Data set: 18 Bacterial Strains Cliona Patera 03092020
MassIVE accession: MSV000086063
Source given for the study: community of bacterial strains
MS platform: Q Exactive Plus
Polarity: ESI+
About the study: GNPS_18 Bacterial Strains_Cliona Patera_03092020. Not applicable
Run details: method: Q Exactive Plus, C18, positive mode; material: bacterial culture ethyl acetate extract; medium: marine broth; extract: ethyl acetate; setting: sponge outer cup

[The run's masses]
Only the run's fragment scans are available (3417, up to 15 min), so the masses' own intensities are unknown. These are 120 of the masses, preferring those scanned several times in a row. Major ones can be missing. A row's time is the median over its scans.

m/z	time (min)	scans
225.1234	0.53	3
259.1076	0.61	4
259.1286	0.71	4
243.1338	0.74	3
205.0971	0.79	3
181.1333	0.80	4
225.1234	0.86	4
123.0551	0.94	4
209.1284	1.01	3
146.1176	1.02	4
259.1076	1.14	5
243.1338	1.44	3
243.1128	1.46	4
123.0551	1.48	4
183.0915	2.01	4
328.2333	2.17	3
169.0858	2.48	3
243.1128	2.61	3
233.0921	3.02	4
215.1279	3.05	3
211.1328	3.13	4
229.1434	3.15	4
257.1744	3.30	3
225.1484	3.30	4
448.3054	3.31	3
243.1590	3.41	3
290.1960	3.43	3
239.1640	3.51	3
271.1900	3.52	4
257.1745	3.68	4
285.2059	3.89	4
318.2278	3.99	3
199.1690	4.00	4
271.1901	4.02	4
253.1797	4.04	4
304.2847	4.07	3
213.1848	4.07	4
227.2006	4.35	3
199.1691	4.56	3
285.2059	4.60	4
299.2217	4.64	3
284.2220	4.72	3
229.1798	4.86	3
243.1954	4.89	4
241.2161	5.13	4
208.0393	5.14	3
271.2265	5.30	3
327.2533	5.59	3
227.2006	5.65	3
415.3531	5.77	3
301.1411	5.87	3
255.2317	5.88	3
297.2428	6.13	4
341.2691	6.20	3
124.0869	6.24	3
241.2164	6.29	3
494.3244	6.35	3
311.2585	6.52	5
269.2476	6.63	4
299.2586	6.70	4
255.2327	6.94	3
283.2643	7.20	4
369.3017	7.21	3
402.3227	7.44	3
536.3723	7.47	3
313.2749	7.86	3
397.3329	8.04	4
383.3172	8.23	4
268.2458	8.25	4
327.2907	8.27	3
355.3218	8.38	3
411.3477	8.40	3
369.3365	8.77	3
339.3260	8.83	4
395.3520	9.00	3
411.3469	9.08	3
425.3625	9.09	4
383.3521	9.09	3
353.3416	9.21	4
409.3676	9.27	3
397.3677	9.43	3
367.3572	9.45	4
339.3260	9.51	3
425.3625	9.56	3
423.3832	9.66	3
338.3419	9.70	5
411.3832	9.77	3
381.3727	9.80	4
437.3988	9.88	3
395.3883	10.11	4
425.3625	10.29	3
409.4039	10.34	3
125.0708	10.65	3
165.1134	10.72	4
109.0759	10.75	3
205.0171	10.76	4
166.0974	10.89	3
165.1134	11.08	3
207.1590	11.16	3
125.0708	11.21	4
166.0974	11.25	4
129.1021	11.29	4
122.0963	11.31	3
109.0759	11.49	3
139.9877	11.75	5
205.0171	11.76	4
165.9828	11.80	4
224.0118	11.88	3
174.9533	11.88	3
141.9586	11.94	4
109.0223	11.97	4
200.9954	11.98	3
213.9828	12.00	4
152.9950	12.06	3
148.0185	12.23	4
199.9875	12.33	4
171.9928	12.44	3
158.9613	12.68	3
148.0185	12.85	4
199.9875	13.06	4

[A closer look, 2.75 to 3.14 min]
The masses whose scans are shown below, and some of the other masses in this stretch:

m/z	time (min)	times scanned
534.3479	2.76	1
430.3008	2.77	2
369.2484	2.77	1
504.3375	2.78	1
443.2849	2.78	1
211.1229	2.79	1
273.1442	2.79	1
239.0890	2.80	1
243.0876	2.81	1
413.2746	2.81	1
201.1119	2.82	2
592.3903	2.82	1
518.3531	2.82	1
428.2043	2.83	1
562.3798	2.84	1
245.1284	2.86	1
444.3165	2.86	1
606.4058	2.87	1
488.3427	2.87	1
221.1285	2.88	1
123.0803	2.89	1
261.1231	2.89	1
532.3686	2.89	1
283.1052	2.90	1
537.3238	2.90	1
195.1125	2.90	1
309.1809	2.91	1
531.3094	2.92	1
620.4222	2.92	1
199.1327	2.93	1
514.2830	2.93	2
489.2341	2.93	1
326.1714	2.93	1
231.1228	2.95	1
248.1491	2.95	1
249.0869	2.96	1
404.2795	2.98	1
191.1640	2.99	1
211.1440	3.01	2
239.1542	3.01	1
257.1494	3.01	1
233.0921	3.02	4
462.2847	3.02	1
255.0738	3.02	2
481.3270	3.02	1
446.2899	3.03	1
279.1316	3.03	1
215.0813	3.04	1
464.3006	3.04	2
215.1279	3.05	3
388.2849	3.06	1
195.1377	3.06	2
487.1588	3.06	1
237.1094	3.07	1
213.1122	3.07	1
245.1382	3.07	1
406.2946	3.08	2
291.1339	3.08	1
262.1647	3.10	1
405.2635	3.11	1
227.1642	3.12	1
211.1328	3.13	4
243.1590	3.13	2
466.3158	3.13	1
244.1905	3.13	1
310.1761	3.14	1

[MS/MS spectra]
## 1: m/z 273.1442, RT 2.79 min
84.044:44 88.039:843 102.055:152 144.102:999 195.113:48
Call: Best ion formula, uncertain: C12H21N2O5+. Class: Carboxylic acids and derivatives.
Peak assignments: 195.113 C10H15N2O2+ (loss of C2H6O3); 144.102 C7H14NO2+; 102.055 C4H8NO2+; 88.039 C3H6NO2+; 84.044 C4H6NO+

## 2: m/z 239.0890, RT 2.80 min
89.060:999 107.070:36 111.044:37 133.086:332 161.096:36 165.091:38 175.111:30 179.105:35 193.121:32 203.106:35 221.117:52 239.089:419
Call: Likely formula C10H16O5 ([M+Na]+, ion C10H16NaO5+). This scan alone may not settle the call.
Peak assignments: 239.089 precursor; 133.086 C6H13O3+; 89.060 C4H9O2+

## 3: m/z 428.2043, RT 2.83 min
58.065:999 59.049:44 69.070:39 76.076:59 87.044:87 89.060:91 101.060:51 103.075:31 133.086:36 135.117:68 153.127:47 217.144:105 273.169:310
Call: Tentative formulas, best first: C17H35NO9P+, score 0.50; C24H30NO6+, score 0.33; C19H30N3O8+, score 0.12. The first would be C17H34NO9P as [M+H]+. If C17H35NO9P+: peaks explained: 273.169 C14H25O5+, 217.144 C11H21O4+, 153.127 C10H17O+, 135.117 C10H15+, 101.060 C5H9O2+, 89.060 C4H9O2+, 87.044 C4H7O2+, 76.076 C3H10NO+, 59.049 C3H7O+, 58.065 C3H8N+. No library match.

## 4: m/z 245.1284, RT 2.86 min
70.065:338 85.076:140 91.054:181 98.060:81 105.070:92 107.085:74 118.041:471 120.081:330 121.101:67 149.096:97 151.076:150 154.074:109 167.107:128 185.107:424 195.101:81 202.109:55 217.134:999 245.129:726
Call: Likely formula C14H16N2O2 ([M+H]+, ion C14H17N2O2+).
Peak assignments: 245.129 precursor; 217.134 C13H17N2O+ (loss of CO); 185.107 C12H13N2+ (loss of C2H4O2); 167.107 C10H15O2+ (loss of C4H2N2); 154.074 C7H10N2O2+•; 151.076 C9H11O2+ (loss of C5H6N2); 149.096 C10H13O+ (loss of C4H4N2O); 121.101 C9H13+; 120.081 C8H10N+; 118.041 C8H6O+•; 107.085 C8H11+; 105.070 C8H9+; 98.060 C5H8NO+; 91.054 C7H7+; 85.076 C4H9N2+; 70.065 C4H8N+
Possible structures for C14H16N2O2 [M+H]+ (probability): cyclo(L-Phe-D-Pro), O=C1NC(Cc2ccccc2)C(=O)N2CCCC12 0.19; something else 0.81

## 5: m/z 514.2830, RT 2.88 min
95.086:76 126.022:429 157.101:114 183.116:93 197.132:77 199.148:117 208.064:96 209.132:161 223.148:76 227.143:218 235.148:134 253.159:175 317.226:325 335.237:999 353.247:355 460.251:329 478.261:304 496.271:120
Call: [M+H]+ of C26H43NO7S; best candidate, uncertain: 7-oxo-taurodeoxycholate, CC(CCC(=O)NCCS(=O)(=O)O)C1CCC2C3C(=O)CC4CC(O)CCC4(C)C3CC(O)C12C. Class: Steroids and steroid derivatives.
Peak assignments: 496.271 C26H42NO6S+ (loss of H2O); 478.261 C26H40NO5S+ (loss of 2 H2O); 460.251 C26H38NO4S+ (loss of 3 H2O); 353.247 C24H33O2+; 335.237 C24H31O+; 317.226 C24H29+; 253.159 C18H21O+; 235.148 C18H19+; 227.143 C16H19O+; 223.148 C17H19+; 209.132 C16H17+; 208.064 C7H14NO4S+; 199.148 C15H19+; 197.132 C15H17+; 183.116 C14H15+; 157.101 C12H13+; 126.022 C2H8NO3S+; 95.086 C7H11+
Possible structures for C26H43NO7S [M+H]+ (probability): 7-oxo-taurodeoxycholate, CC(CCC(=O)NCCS(=O)(=O)O)C1CCC2C3C(=O)CC4CC(O)CCC4(C)C3CC(O)C12C 0.54; something else 0.46

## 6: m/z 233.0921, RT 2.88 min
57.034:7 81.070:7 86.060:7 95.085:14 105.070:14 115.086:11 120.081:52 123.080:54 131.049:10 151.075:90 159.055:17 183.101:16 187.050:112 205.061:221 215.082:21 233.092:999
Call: [M+H]+ of C12H12N2O3, probably nalidixic acid, CCn1cc(C(=O)O)c(=O)c2ccc(C)nc21. Class: Diazanaphthalenes.
Peak assignments: 233.092 precursor; 215.082 C12H11N2O2+ (loss of H2O); 205.061 C10H9N2O3+ (loss of C2H4); 187.050 C10H7N2O2+ (loss of C2H6O); 159.055 C9H7N2O+ (loss of C3H6O2); 151.075 C9H11O2+ (loss of C3H2N2O); 131.049 C9H7O+; 123.080 C8H11O+; 120.081 C8H10N+; 105.070 C8H9+
Possible structures for C12H12N2O3 [M+H]+ (probability): nalidixic acid, CCn1cc(C(=O)O)c(=O)c2ccc(C)nc21 0.84; 1-ethyl-7-methyl-4-oxo-1,8-naphthyridine-2-carboxylic acid, CCn1c(C(=O)O)cc(=O)c2ccc(C)nc21 0.07; something else 0.09

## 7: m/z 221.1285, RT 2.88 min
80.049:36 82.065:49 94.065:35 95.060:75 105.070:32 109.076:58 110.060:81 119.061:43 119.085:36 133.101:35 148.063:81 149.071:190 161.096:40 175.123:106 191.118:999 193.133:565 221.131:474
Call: Likely formula C12H16N2O2 ([M+H]+, ion C12H17N2O2+).
Peak assignments: 193.133 C11H17N2O+ (loss of CO); 191.118 C11H15N2O+ (loss of CH2O); 175.123 C11H15N2+ (loss of CH2O2); 161.096 C11H13O+ (loss of CH4N2O); 149.071 C8H9N2O+ (loss of C4H8O); 119.061 C7H7N2+; 110.060 C6H8NO+; 109.076 C6H9N2+; 95.060 C5H7N2+; 82.065 C5H8N+

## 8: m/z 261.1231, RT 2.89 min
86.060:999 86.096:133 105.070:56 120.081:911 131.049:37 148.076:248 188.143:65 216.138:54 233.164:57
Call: Tentatively cyclo(-L-Phe-D-6-Hyp), O=C1C(Cc2ccccc2)N=C(O)C2(O)CCCN12 or a related isomer (C14H16N2O3, [M+H]+). Class: Carboxylic acids and derivatives.
Peak assignments: 148.076 C9H10NO+; 120.081 C8H10N+; 105.070 C8H9+; 86.096 C5H12N+; 86.060 C4H8NO+
Possible structures for C14H16N2O3 [M+H]+ (probability): cyclo(-L-Phe-D-6-Hyp), O=C1C(Cc2ccccc2)N=C(O)C2(O)CCCN12 0.49; cyclo(Phe-4-Hyp), O=C1C(Cc2ccccc2)N=C(O)C2CC(O)CN12 0.29; 3S-hydroxylcyclo(S-Pro-S-Phe), O=C1NC(Cc2ccccc2)C(=O)N2C(O)CCC12 0.04; something else 0.18

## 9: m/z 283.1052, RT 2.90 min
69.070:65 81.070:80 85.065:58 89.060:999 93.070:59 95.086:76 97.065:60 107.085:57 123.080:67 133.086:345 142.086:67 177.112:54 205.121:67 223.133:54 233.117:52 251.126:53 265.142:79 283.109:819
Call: Fragments with one fitting formula: 107.085 C8H11+, 95.086 C7H11+, 93.070 C7H9+, 89.060 C4H9O2+, 81.070 C6H9+, 69.070 C5H9+. Commonly read as 89.060 (polyethylene glycol unit), though other structures fit. Formula: undetermined. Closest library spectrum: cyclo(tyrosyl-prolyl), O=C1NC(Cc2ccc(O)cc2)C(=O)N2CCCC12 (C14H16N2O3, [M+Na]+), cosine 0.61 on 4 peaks; too weak to name it.

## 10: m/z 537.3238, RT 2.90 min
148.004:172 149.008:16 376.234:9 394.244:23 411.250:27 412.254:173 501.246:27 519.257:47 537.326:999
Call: Composition C24H50NaO11+; not identified further. This ion alone may not settle the call.

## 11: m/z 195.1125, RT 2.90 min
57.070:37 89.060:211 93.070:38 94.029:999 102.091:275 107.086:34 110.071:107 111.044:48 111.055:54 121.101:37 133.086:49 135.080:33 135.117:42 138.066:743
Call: Best ion formula, uncertain: C10H15N2O2+. This spectrum alone may not be enough to confirm it.
Peak assignments: 111.055 C5H7N2O+ (loss of C5H8O); 111.044 C6H7O2+ (loss of C4H8N2); 102.091 C5H12NO+ (loss of C5H3NO); 94.029 C5H4NO+
Possible structures for C10H14N2O2 [M+H]+ (probability): O=C1C2CCCN2C(=O)C2CCCN12 0.39; something else 0.61

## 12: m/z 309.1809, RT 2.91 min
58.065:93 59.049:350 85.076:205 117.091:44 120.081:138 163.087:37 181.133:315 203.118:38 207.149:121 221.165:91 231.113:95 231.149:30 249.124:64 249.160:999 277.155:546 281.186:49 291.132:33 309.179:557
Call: Likely formula C16H24N2O4 ([M+H]+, ion C16H25N2O4+).
Peak assignments: 309.179 precursor; 281.186 C15H25N2O3+ (loss of CO); 277.155 C15H21N2O3+ (loss of CH4O); 249.160 C14H21N2O2+ (loss of C2H4O2); 249.124 C13H17N2O3+ (loss of C3H8O); 231.113 C13H15N2O2+; 221.165 C13H21N2O+ (loss of C3H4O3); 207.149 C12H19N2O+; 181.133 C10H17N2O+; 120.081 C8H10N+; 117.091 C6H13O2+; 85.076 C4H9N2+; 59.049 C3H7O+; 58.065 C3H8N+

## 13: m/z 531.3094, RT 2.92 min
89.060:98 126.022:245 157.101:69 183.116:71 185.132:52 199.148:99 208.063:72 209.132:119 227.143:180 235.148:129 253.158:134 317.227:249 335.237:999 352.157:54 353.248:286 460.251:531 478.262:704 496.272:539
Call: Appears at about the same time as scan 5, and the two masses fit one molecule, C26H43NO7S, as [M+H]+ there and [M+NH4]+ here. So this ion is probably C26H47N2O7S+.
Peak assignments: 496.272 C26H42NO6S+ (loss of H2O + NH3); 478.262 C26H40NO5S+ (loss of 2 H2O + NH3); 460.251 C26H38NO4S+; 227.143 C16H19O+; 208.063 C7H14NO4S+; 199.148 C15H19+; 185.132 C14H17+; 183.116 C14H15+; 157.101 C12H13+; 126.022 C2H8NO3S+
Possible structures for C26H43NO7S [M+NH4]+ (probability): 7-oxo-taurodeoxycholate, CC(CCC(=O)NCCS(=O)(=O)O)C1CCC2C3C(=O)CC4CC(O)CCC4(C)C3CC(O)C12C 0.44; something else 0.56

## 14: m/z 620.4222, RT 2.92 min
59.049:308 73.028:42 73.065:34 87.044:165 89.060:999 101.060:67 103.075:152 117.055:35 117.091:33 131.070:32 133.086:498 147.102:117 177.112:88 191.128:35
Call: Likely formula C28H58O13 ([M+NH4]+, ion C28H62NO13+). Class: Organooxygen compounds.
Peak assignments: 177.112 C8H17O4+; 147.102 C7H15O3+; 133.086 C6H13O3+; 103.075 C5H11O2+; 101.060 C5H9O2+; 89.060 C4H9O2+; 87.044 C4H7O2+; 73.028 C3H5O2+; 59.049 C3H7O+

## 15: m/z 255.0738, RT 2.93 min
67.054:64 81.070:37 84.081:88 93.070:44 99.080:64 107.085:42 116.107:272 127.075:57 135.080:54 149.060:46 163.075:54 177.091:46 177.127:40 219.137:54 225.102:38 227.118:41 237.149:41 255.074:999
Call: Elutes with scan 6, and together they fit one molecule, C12H12N2O3, as [M+H]+ there and [M+Na]+ here. The ion is then C12H12N2NaO3+.

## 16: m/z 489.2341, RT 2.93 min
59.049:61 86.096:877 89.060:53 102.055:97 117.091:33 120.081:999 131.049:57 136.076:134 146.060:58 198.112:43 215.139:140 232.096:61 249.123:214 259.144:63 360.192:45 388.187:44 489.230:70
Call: Best ion formula, uncertain: C24H33N4O7+.
Peak assignments: 489.230 precursor; 388.187 C20H26N3O5+; 360.192 C19H26N3O4+; 259.144 C15H19N2O2+; 249.123 C13H17N2O3+; 232.096 C13H14NO3+; 215.139 C10H19N2O3+; 198.112 C10H16NO3+; 146.060 C9H8NO+; 136.076 C8H10NO+; 131.049 C9H7O+; 120.081 C8H10N+; 102.055 C4H8NO2+; 86.096 C5H12N+; 59.049 C3H7O+

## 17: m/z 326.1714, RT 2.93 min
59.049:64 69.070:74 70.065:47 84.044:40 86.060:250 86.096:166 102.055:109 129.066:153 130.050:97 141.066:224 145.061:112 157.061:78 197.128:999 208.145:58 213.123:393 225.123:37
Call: Best ion formula, uncertain: C15H24N3O5+.
Peak assignments: 213.123 C10H17N2O3+; 208.145 C11H18N3O+; 197.128 C10H17N2O2+; 157.061 C6H9N2O3+; 145.061 C5H9N2O3+; 141.066 C6H9N2O2+; 130.050 C5H8NO3+; 129.066 C5H9N2O2+; 102.055 C4H8NO2+; 86.096 C5H12N+; 86.060 C4H8NO+; 84.044 C4H6NO+; 70.065 C4H8N+; 69.070 C5H9+; 59.049 C3H7O+

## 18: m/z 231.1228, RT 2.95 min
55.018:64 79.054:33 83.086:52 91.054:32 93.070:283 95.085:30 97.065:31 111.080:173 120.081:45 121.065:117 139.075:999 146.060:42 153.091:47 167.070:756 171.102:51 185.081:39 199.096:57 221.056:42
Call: Likely formula C11H18O5 ([M+H]+, ion C11H19O5+).
Peak assignments: 199.096 C10H15O4+ (loss of CH4O); 171.102 C9H15O3+ (loss of C2H4O2); 167.070 C9H11O3+; 153.091 C9H13O2+ (loss of C2H6O3); 139.075 C8H11O2+ (loss of C3H8O3); 121.065 C8H9O+; 111.080 C7H11O+; 93.070 C7H9+; 83.086 C6H11+; 55.018 C3H3O+
Possible structures for C11H18O5 [M+H]+ (probability): dimethyl 4-oxononanedioate, COC(=O)CCCCC(=O)CCC(=O)OC 0.33; dimethyl (2R,5R)-2,5-dimethyl-4-oxoheptanedioate, COC(=O)CC(C)C(=O)CC(C)C(=O)OC 0.05; something else 0.62

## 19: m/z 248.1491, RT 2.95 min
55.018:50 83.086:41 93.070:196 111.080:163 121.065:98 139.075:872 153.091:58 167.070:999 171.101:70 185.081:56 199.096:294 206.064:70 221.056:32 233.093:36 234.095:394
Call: Comes out with scan 18, and together they fit one molecule, C11H18O5, as [M+H]+ there and [M+NH4]+ here. So this ion is probably C11H22NO5+.
Peak assignments: 199.096 C10H15O4+; 185.081 C9H13O4+; 171.101 C9H15O3+ (loss of C2H7NO2); 167.070 C9H11O3+; 153.091 C9H13O2+; 139.075 C8H11O2+; 121.065 C8H9O+; 111.080 C7H11O+; 93.070 C7H9+; 83.086 C6H11+; 55.018 C3H3O+

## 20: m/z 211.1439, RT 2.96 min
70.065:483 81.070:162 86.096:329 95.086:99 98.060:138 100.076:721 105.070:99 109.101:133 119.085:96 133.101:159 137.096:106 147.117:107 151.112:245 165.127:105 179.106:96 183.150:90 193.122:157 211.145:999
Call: Tentatively Cyclo(proline-leucine), CC(C)CC1NC(=O)C2CCCN2C1=O or a related isomer (C11H18N2O2, [M+H]+).
Peak assignments: 211.145 precursor; 183.150 C10H19N2O+ (loss of CO); 151.112 C10H15O+ (loss of CH4N2O); 137.096 C9H13O+ (loss of C2H6N2O); 133.101 C10H13+ (loss of CH6N2O2); 119.085 C9H11+ (loss of C2H8N2O2); 109.101 C8H13+; 105.070 C8H9+; 100.076 C5H10NO+; 98.060 C5H8NO+; 95.086 C7H11+; 86.096 C5H12N+; 81.070 C6H9+; 70.065 C4H8N+
Possible structures for C11H18N2O2 [M+H]+ (probability): Cyclo(proline-leucine), CC(C)CC1NC(=O)C2CCCN2C1=O 0.18; something else 0.82

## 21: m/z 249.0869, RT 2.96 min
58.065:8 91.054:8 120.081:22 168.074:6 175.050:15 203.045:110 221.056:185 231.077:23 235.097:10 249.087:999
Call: Likely formula C12H12N2O4 ([M+H]+, ion C12H13N2O4+).
Peak assignments: 249.087 precursor; 231.077 C12H11N2O3+ (loss of H2O); 221.056 C10H9N2O4+ (loss of C2H4); 203.045 C10H7N2O3+ (loss of C2H6O); 175.050 C9H7N2O2+ (loss of C3H6O2); 120.081 C8H10N+; 91.054 C7H7+; 58.065 C3H8N+
Possible structures for C12H12N2O4 [M+H]+ (probability): Hydroxynalidixic acid, CCn1cc(C(=O)O)c(=O)c2ccc(CO)nc21 0.10; CCn1cc(C(=O)O)c(=O)c2cc(O)c(C)nc21 0.04; something else 0.86

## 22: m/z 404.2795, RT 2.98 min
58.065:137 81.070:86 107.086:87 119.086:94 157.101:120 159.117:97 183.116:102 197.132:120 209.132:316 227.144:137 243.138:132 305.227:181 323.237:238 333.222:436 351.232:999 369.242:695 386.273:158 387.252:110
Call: Composition C24H38NO4+; not identified further. Class: Steroids and steroid derivatives.
Peak assignments: 387.252 C24H35O4+ (loss of NH3); 369.242 C24H33O3+ (loss of H2O + NH3); 351.232 C24H31O2+ (loss of 2 H2O + NH3); 333.222 C24H29O+; 323.237 C23H31O+; 305.227 C23H29+; 243.138 C16H19O2+; 227.144 C16H19O+; 209.132 C16H17+; 197.132 C15H17+; 183.116 C14H15+; 159.117 C12H15+; 157.101 C12H13+; 119.086 C9H11+; 107.086 C8H11+; 81.070 C6H9+; 58.065 C3H8N+

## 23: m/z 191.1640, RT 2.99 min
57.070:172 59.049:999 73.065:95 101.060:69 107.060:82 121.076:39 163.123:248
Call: Likely formula C10H22O3 ([M+H]+, ion C10H23O3+). Class: Organooxygen compounds.
Peak assignments: 101.060 C5H9O2+; 73.065 C4H9O+; 59.049 C3H7O+; 57.070 C4H9+
Possible structures for C10H22O3 [M+H]+ (probability): 1-(1-butoxypropan-2-yloxy)propan-2-ol, CCCCOCC(C)OCC(C)O 0.24; 2-(2-butoxypropoxy)propan-1-ol, CCCCOC(C)COC(C)CO 0.05; 3-(3-butoxypropoxy)propan-1-ol, CCCCOCCCOCCCO (in silico) 0.03; something else 0.68

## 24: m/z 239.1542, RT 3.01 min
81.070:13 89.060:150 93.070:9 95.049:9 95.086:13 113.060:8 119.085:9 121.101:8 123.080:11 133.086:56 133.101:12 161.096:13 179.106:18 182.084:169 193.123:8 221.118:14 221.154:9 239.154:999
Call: Best ion formula, uncertain: C16H19N2+.

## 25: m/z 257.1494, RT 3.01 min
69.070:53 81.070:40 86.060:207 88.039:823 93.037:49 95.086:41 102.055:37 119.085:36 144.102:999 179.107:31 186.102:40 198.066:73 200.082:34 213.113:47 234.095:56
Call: Best ion formula, uncertain: C12H21N2O4+.
Peak assignments: 213.113 C11H17O4+ (loss of CH4N2); 144.102 C7H14NO2+; 95.086 C7H11+; 88.039 C3H6NO2+; 86.060 C4H8NO+; 69.070 C5H9+

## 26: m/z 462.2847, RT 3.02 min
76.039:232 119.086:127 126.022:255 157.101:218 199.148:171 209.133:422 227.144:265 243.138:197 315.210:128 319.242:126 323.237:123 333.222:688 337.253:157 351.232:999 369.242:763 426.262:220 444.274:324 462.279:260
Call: Ion C26H40NO6+; neutral C26H39NO6, RDBE 8; structure open.
Peak assignments: 444.274 C26H38NO5+ (loss of H2O); 426.262 C26H36NO4+ (loss of 2 H2O); 369.242 C24H33O3+ (loss of C2H7NO3); 351.232 C24H31O2+; 337.253 C24H33O+; 333.222 C24H29O+; 323.237 C23H31O+; 319.242 C24H31+; 315.210 C24H27+; 243.138 C16H19O2+; 227.144 C16H19O+; 209.133 C16H17+; 199.148 C15H19+; 157.101 C12H13+; 119.086 C9H11+; 76.039 C2H6NO2+

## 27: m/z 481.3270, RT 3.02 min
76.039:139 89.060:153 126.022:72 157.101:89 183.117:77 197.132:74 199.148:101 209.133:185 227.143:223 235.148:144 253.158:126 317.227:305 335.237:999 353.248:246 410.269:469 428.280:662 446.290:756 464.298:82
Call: [M+NH4]+ of C26H41NO6; best candidate, uncertain: 7-oxo-glycodeoxycholate, CC(CCC(=O)NCC(=O)O)C1CCC2C3C(=O)CC4CC(O)CCC4(C)C3CC(O)C12C.
Peak assignments: 464.298 C26H42NO6+ (loss of NH3); 446.290 C26H40NO5+ (loss of H2O + NH3); 428.280 C26H38NO4+ (loss of 2 H2O + NH3); 410.269 C26H36NO3+; 353.248 C24H33O2+; 335.237 C24H31O+; 317.227 C24H29+; 253.158 C18H21O+; 235.148 C18H19+; 227.143 C16H19O+; 209.133 C16H17+; 199.148 C15H19+; 197.132 C15H17+; 183.117 C14H15+; 157.101 C12H13+; 76.039 C2H6NO2+
Possible structures for C26H41NO6 [M+NH4]+ (probability): 7-oxo-glycodeoxycholate, CC(CCC(=O)NCC(=O)O)C1CCC2C3C(=O)CC4CC(O)CCC4(C)C3CC(O)C12C 0.59; something else 0.41

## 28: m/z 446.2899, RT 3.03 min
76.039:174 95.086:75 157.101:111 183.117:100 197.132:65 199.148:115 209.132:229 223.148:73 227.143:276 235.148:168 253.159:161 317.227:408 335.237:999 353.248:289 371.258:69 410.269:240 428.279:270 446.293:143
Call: Comes out with scan 27, and together they fit one molecule, C26H41NO6, as [M+NH4]+ there and [M+H-H2O]+ here. That would make the ion C26H40NO5+.
Peak assignments: 446.293 precursor; 428.279 C26H38NO4+ (loss of H2O); 410.269 C26H36NO3+ (loss of 2 H2O); 353.248 C24H33O2+ (loss of C2H7NO3); 335.237 C24H31O+; 317.227 C24H29+; 235.148 C18H19+; 227.143 C16H19O+; 223.148 C17H19+; 209.132 C16H17+; 199.148 C15H19+; 197.132 C15H17+; 183.117 C14H15+; 157.101 C12H13+; 95.086 C7H11+; 76.039 C2H6NO2+

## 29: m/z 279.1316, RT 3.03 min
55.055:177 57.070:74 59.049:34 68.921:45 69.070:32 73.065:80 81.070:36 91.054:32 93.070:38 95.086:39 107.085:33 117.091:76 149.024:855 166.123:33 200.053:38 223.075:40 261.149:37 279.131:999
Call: Best ion formula, uncertain: C12H20N2NaO4+. This ion alone may not settle the call.
Peak assignments: 279.131 precursor; 149.024 C8H5O3+; 117.091 C6H13O2+; 95.086 C7H11+; 93.070 C7H9+; 81.070 C6H9+; 73.065 C4H9O+; 57.070 C4H9+; 55.055 C4H7+

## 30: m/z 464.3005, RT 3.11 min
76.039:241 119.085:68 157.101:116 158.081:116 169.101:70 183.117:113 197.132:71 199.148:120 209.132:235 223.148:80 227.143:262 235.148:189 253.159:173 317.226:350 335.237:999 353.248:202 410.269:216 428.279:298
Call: Comes out with scan 27, and together they fit one molecule, C26H41NO6, as [M+NH4]+ there and [M+H]+ here. That would make the ion C26H42NO6+.
Peak assignments: 428.279 C26H38NO4+ (loss of 2 H2O); 410.269 C26H36NO3+ (loss of 3 H2O); 353.248 C24H33O2+; 335.237 C24H31O+; 317.226 C24H29+; 253.159 C18H21O+; 235.148 C18H19+; 227.143 C16H19O+; 223.148 C17H19+; 209.132 C16H17+; 199.148 C15H19+; 197.132 C15H17+; 183.117 C14H15+; 169.101 C13H13+; 158.081 C7H12NO3+; 157.101 C12H13+; 119.085 C9H11+; 76.039 C2H6NO2+

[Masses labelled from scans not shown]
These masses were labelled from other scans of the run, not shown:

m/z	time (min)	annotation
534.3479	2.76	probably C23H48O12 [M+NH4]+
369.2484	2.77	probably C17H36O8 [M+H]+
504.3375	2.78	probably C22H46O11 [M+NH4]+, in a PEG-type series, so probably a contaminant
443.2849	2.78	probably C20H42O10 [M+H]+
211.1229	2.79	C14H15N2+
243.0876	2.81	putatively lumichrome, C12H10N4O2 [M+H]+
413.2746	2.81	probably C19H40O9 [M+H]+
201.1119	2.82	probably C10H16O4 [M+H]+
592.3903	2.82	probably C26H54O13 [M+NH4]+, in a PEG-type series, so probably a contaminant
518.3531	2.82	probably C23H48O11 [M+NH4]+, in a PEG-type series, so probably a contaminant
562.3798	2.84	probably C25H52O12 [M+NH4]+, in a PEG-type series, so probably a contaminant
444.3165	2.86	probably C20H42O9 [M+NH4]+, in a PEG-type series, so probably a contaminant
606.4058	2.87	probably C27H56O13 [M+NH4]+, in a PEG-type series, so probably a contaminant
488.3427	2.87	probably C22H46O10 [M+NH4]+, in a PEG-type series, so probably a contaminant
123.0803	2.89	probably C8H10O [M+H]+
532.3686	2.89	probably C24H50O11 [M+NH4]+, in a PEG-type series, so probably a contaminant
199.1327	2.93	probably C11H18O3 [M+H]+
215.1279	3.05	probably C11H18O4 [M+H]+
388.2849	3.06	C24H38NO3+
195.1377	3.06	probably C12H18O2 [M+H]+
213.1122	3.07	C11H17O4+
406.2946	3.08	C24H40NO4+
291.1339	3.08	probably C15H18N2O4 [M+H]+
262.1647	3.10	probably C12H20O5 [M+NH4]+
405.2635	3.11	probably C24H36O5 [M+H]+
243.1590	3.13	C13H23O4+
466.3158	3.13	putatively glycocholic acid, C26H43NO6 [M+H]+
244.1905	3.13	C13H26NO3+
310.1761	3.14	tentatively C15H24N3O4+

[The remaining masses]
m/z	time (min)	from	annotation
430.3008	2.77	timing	probably [M+NH4]+ of the molecule that gives 413.2746 (C19H40O9)
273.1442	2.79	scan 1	tentatively C12H21N2O5+
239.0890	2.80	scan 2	probably C10H16O5 [M+Na]+
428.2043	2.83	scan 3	unknown
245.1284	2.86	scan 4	probably C14H16N2O2 [M+H]+
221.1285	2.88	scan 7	probably C12H16N2O2 [M+H]+
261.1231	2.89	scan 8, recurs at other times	tentatively cyclo(-L-Phe-D-6-Hyp) or an isomer, C14H16N2O3 [M+H]+ (perhaps background, or a peak's tail)
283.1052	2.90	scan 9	unknown
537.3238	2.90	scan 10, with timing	probably [M+Na]+ of the molecule that gives 532.3686 (C24H50O11), in a PEG-type series, so probably a contaminant
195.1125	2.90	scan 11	tentatively C10H15N2O2+
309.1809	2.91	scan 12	probably C16H24N2O4 [M+H]+
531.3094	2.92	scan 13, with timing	probably [M+NH4]+ of the molecule that gives 514.2830 (tentatively 7-oxo-taurodeoxycholate)
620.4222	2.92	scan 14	probably C28H58O13 [M+NH4]+, in a PEG-type series, so probably a contaminant
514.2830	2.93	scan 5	tentatively 7-oxo-taurodeoxycholate, C26H43NO7S [M+H]+
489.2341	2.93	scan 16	tentatively C24H33N4O7+
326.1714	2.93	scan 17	tentatively C15H24N3O5+
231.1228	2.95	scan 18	probably C11H18O5 [M+H]+
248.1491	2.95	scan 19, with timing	probably [M+NH4]+ of the molecule that gives 231.1228 (C11H18O5)
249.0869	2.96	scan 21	probably C12H12N2O4 [M+H]+
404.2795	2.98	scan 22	C24H38NO4+
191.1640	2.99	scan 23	probably C10H22O3 [M+H]+
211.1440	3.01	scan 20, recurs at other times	tentatively Cyclo(proline-leucine) or an isomer, C11H18N2O2 [M+H]+ (perhaps background, or a peak's tail)
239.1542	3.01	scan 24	tentatively C16H19N2+
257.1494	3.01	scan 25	tentatively C12H21N2O4+
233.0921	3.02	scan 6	likely nalidixic acid, C12H12N2O3 [M+H]+
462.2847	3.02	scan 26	C26H40NO6+
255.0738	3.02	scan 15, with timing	probably [M+Na]+ of the molecule that gives 233.0921 (likely nalidixic acid)
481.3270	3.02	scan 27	tentatively 7-oxo-glycodeoxycholate, C26H41NO6 [M+NH4]+
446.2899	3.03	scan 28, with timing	probably [M+H-H2O]+ of the molecule that gives 481.3270 (tentatively 7-oxo-glycodeoxycholate)
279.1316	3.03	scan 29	tentatively C12H20N2NaO4+
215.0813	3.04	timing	probably [M+H-H2O]+ of the molecule that gives 233.0921 (likely nalidixic acid)
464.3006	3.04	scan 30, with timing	probably [M+H]+ of the molecule that gives 481.3270 (tentatively 7-oxo-glycodeoxycholate)
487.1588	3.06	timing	probably [2M+Na]+ of the molecule that gives 233.0921 (likely nalidixic acid)
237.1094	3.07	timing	probably [M+Na]+ of the molecule that gives 215.1279 (C11H18O4)
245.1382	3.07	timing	probably [M+H]+ of the molecule that gives 262.1647 (C12H20O5)
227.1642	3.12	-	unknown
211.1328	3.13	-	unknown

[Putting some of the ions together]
- At 2.81 min, 2 masses probably come from one molecule, C19H40O9: 413.2746 [M+H]+ and 430.3008 [M+NH4]+.
- At 2.89 min, 2 masses probably come from one molecule, C24H50O11, in a PEG-type series, so probably a contaminant: 532.3686 [M+NH4]+ and 537.3238 [M+Na]+.
- At 2.93 min, 2 masses probably come from one molecule, tentatively 7-oxo-taurodeoxycholate (C26H43NO7S): 514.2830 [M+H]+ and 531.3094 [M+NH4]+.
- At 2.95 min, 2 masses probably come from one molecule, C11H18O5: 231.1228 [M+H]+ and 248.1491 [M+NH4]+.
- At 3.02 min, 4 masses probably come from one molecule, likely nalidixic acid (C12H12N2O3): 233.0921 [M+H]+, 255.0738 [M+Na]+, 215.0813 [M+H-H2O]+ and 487.1588 [2M+Na]+.
- At 3.02 min, 3 masses probably come from one molecule, tentatively 7-oxo-glycodeoxycholate (C26H41NO6): 481.3270 [M+NH4]+, 464.3006 [M+H]+ and 446.2899 [M+H-H2O]+.
- At 3.05 min, 2 masses probably come from one molecule, C11H18O4: 215.1279 [M+H]+ and 237.1094 [M+Na]+.
- At 3.10 min, 2 masses probably come from one molecule, C12H20O5: 262.1647 [M+NH4]+ and 245.1382 [M+H]+.